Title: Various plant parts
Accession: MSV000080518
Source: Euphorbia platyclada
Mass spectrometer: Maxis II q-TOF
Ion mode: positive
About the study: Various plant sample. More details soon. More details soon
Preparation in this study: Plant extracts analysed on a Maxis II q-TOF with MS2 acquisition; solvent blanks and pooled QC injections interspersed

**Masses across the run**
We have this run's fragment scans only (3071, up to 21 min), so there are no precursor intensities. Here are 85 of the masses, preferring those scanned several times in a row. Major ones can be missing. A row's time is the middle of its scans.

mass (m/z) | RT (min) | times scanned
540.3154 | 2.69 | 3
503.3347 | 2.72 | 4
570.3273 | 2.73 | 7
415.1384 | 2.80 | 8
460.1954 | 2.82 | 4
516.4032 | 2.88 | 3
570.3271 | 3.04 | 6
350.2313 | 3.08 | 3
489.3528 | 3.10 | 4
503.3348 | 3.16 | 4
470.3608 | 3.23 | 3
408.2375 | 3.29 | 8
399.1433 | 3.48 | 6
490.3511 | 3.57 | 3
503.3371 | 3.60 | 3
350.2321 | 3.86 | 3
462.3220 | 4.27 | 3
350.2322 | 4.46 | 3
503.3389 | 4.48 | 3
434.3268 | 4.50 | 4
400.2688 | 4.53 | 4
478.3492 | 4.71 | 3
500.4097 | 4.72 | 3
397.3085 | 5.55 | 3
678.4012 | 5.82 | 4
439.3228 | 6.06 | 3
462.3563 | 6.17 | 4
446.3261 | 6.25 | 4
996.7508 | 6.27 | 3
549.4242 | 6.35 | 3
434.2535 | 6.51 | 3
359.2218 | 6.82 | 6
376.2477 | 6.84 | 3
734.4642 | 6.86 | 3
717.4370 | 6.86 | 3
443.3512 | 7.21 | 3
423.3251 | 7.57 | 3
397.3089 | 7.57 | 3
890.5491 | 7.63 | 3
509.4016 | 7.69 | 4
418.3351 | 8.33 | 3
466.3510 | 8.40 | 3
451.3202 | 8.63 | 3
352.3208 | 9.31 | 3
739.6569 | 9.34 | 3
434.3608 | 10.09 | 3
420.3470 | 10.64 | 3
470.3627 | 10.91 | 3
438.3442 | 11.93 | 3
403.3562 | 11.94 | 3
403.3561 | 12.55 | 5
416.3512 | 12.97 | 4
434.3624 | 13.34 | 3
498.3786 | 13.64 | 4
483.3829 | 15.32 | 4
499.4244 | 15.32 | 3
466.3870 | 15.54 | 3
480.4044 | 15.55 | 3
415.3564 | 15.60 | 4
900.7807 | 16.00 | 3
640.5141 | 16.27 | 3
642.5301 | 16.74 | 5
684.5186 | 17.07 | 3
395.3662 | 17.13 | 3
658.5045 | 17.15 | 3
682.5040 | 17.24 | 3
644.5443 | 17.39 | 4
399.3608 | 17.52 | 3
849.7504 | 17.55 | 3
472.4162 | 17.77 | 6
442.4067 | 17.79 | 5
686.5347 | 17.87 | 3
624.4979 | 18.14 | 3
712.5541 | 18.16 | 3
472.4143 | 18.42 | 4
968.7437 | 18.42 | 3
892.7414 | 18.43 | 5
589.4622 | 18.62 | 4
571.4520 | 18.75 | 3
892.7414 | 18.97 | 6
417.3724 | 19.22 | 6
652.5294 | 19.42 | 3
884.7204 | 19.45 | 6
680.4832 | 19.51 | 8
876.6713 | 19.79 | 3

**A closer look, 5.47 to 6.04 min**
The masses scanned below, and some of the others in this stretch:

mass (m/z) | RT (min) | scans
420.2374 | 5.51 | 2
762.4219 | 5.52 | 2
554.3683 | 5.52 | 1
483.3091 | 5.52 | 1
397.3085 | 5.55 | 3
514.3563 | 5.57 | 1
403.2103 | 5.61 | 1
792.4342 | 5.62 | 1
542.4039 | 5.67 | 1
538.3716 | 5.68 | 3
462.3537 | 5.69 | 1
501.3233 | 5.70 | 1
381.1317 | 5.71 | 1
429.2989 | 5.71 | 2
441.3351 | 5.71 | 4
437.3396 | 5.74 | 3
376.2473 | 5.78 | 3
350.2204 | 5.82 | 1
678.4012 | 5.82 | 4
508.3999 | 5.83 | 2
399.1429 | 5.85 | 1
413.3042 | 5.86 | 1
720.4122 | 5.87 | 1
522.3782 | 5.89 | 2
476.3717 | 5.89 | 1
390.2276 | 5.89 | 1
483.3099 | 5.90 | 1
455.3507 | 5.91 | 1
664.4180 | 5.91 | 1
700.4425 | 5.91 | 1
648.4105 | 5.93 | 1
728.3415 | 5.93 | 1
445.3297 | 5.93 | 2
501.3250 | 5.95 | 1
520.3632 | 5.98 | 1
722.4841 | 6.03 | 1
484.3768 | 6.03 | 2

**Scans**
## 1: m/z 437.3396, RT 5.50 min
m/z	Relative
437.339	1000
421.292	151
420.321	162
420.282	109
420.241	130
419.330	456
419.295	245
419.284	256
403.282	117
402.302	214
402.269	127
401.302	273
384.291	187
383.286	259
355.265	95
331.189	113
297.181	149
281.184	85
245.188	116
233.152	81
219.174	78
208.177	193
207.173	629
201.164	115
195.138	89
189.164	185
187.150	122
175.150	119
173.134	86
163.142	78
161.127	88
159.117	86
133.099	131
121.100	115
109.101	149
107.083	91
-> Neutral losses: H2O to 419.330. Tentative composition C30H45O2+. A better scan would help confirm this.

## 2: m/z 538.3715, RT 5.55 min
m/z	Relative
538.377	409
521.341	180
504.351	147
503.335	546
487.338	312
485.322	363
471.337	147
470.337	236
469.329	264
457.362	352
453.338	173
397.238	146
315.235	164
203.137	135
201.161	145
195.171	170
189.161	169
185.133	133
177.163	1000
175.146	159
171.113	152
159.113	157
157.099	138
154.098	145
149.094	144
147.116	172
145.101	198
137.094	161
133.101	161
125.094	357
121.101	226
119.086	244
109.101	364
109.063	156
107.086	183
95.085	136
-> Neutral losses: NH3 to 521.341, H2O + NH3 to 503.335. Candidate ion formulas, none certain: C28H53NNaO7+ 0.10. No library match.

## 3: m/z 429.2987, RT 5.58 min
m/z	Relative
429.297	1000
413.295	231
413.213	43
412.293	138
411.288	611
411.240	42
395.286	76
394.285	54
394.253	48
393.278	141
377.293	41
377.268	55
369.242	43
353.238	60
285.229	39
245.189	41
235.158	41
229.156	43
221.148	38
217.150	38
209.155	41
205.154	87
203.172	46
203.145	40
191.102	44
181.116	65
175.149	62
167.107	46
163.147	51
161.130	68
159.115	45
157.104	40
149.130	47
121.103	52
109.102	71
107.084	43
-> Neutral losses: H2O to 411.288, 2 H2O to 393.278. Fragment formulas: 411.288 C27H39O3+, 393.278 C27H37O2+, 175.149 C13H19+, 109.102 C8H13+. Tentative composition C27H41O4+. Confidence 0.54.

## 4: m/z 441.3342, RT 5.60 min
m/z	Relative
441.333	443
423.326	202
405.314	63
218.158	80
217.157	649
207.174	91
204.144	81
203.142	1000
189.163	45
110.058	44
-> Neutral losses: H2O to 423.326. Likely formula C29H44O3 ([M+H]+, ion C29H45O3+). Confidence 0.71. Likely class: Prenol lipids.
Candidates for C29H44O3 [M+H]+, with the chance of each:
- CC1(C)CCC2=C(C1)C1=CCC3C4(C)CCC(O)C(C)(CO)C4CCC3(C)C1(C)CC2=O (in silico) (11%)
- CC1(C)CCC2=C(C1)C1(C)CCC3C(C)(CCC4C(C)(C)C(O)C(O)CC34C)C1=CC2=O (4%)
- other (85%)

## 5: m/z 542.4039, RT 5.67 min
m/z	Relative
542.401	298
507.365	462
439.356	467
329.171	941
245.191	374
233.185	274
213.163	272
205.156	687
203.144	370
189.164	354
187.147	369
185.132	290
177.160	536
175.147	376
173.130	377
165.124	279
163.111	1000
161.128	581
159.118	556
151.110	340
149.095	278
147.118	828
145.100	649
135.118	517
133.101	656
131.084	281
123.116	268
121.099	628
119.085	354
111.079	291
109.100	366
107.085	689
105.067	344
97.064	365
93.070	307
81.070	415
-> Neutral losses: H2O + NH3 to 507.365. Tentative composition C30H56NO7+. This ion alone may not settle the call. Confidence 0.66.

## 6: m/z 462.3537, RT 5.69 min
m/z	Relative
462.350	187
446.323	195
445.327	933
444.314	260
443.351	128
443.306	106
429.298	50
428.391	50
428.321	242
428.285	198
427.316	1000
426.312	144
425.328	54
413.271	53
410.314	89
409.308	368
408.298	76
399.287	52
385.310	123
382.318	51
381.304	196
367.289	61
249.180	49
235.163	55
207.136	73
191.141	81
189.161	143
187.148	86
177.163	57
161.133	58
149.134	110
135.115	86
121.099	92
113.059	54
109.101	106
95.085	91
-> Neutral losses: NH3 to 445.327, H2O + NH3 to 427.316. Tentative composition C28H48NO4+. Confidence 0.63.

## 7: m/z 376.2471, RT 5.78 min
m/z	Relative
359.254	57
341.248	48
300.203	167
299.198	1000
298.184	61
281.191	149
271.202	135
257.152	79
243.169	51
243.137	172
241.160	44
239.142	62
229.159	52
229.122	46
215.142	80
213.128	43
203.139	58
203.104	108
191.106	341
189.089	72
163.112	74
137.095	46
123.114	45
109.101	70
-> Likely formula C22H30O4 ([M+NH4]+, ion C22H34NO4+). Confidence 0.97.

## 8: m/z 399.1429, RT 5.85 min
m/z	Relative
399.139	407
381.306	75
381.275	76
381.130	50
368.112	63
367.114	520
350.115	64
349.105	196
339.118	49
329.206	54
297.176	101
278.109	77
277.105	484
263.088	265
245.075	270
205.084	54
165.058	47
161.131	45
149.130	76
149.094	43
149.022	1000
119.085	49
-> Neutral losses: CH4O to 367.114. Fragment formulas: 367.114 C21H19O6+, 149.022 C8H5O3+. Likely formula C22H22O7 ([M+H]+, ion C22H23O7+). Confidence 0.81.

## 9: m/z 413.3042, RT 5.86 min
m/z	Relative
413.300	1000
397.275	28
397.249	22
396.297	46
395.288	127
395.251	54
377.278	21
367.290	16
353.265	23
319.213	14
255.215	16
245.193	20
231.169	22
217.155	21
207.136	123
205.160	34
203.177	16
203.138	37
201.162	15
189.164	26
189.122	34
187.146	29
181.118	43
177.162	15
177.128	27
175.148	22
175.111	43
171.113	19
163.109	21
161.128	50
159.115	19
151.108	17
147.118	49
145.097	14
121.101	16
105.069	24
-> Tentative composition C27H41O3+.

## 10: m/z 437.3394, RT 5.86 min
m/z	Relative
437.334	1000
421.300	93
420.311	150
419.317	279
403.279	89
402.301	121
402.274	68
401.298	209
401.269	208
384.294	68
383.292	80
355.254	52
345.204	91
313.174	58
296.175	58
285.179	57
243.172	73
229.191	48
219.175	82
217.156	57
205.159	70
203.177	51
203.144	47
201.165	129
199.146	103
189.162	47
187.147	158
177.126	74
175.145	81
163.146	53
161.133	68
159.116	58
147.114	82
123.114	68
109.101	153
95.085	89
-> Neutral losses: NH3 to 420.311, H2O + NH3 to 402.301. No confident formula. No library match.

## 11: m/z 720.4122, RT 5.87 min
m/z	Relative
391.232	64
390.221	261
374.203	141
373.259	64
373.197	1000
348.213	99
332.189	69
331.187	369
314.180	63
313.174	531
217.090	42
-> Tentative composition C42H58NO9+. Confidence 0.53.

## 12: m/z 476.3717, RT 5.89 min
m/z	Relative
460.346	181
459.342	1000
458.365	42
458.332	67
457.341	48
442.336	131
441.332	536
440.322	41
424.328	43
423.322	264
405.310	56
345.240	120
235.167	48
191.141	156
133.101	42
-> Fragments: 459.342 C29H47O4+, 441.332 C29H45O3+. Likely formula C29H46O4 ([M+NH4]+, ion C29H50NO4+). Confidence 0.92.

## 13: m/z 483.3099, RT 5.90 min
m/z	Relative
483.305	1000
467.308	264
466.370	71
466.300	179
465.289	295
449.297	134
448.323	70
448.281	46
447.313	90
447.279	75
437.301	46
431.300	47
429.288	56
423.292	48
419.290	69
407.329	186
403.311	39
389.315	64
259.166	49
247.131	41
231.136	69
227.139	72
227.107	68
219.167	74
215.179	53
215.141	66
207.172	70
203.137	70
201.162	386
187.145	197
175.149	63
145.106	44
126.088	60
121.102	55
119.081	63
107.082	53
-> Neutral losses: CH2O2 to 437.301, C2H4O2 to 423.292, CH2O2 + H2O to 419.290. No confident formula. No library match.

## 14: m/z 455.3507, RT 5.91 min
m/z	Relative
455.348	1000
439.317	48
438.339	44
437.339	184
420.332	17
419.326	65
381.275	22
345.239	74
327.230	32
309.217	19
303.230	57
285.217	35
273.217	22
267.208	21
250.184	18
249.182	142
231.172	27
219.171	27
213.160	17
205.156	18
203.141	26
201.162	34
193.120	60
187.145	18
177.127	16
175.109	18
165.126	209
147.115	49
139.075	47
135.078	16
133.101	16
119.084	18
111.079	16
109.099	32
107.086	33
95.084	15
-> Fragment formulas: 437.339 C30H45O2+, 165.126 C11H17O+. Composition C30H47O3+; not identified further. Confidence 1.00.

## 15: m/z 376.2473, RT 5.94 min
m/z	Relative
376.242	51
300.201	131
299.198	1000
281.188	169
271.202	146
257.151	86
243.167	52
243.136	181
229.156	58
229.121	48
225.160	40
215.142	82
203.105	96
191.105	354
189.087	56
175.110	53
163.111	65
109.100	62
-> Likely formula C22H30O4 ([M+NH4]+, ion C22H34NO4+). Confidence 0.99. Likely class: Prenol lipids.

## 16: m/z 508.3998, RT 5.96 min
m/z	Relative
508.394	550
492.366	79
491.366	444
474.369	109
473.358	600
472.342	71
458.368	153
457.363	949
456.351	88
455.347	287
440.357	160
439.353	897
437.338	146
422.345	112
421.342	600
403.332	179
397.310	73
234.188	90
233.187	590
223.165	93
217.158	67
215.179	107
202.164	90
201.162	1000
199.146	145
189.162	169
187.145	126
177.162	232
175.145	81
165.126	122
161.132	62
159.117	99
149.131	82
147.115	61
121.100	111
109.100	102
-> Likely formula C30H50O5 ([M+NH4]+, ion C30H54NO5+). Confidence 0.93.

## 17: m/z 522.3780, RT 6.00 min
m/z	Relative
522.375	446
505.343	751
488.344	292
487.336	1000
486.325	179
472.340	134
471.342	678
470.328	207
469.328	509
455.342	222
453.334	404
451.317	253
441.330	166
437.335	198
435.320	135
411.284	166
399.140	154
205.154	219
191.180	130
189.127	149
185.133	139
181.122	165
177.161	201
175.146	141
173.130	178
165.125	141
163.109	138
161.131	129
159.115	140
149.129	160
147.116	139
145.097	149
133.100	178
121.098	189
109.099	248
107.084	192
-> Assigned product ions: 487.336 C30H47O5+, 469.328 C30H45O4+, 451.317 C30H43O3+, 411.284 C27H39O3+, 173.130 C13H17+, 107.084 C8H11+. Composition C30H52NO6+; not identified further. Confidence 0.97.

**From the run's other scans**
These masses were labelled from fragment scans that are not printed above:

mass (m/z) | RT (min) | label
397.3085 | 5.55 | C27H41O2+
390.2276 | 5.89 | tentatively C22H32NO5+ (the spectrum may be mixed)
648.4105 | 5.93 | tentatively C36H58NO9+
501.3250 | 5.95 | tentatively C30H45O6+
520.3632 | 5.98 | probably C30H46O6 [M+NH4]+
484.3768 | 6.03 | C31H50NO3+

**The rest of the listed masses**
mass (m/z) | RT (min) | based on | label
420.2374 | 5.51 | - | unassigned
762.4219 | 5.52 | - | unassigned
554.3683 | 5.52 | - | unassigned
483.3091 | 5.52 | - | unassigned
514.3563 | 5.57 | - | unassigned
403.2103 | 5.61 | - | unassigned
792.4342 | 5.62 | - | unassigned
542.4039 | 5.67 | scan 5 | tentatively C30H56NO7+
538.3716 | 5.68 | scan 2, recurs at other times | unassigned (perhaps background, or a peak's tail)
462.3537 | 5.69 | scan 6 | tentatively C28H48NO4+
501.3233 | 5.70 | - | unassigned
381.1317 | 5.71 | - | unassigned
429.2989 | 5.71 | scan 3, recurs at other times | tentatively C27H41O4+ (perhaps background, or a peak's tail)
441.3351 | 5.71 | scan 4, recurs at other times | probably C29H44O3 [M+H]+ (perhaps background, or a peak's tail)
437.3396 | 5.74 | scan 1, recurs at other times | tentatively C30H45O2+ (perhaps background, or a peak's tail)
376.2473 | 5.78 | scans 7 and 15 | probably C22H30O4 [M+NH4]+
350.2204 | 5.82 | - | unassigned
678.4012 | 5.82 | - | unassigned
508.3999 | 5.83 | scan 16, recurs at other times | probably C30H50O5 [M+NH4]+ (perhaps background, or a peak's tail)
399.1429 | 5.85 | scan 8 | probably C22H22O7 [M+H]+
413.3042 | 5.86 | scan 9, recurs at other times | tentatively C27H41O3+ (perhaps background, or a peak's tail)
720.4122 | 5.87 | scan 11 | tentatively C42H58NO9+
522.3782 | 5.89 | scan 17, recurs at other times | C30H52NO6+ (perhaps background, or a peak's tail)
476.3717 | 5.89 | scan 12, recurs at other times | probably C29H46O4 [M+NH4]+ (perhaps background, or a peak's tail)
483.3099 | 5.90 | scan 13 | unassigned
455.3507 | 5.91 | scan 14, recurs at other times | C30H47O3+ (perhaps background, or a peak's tail)
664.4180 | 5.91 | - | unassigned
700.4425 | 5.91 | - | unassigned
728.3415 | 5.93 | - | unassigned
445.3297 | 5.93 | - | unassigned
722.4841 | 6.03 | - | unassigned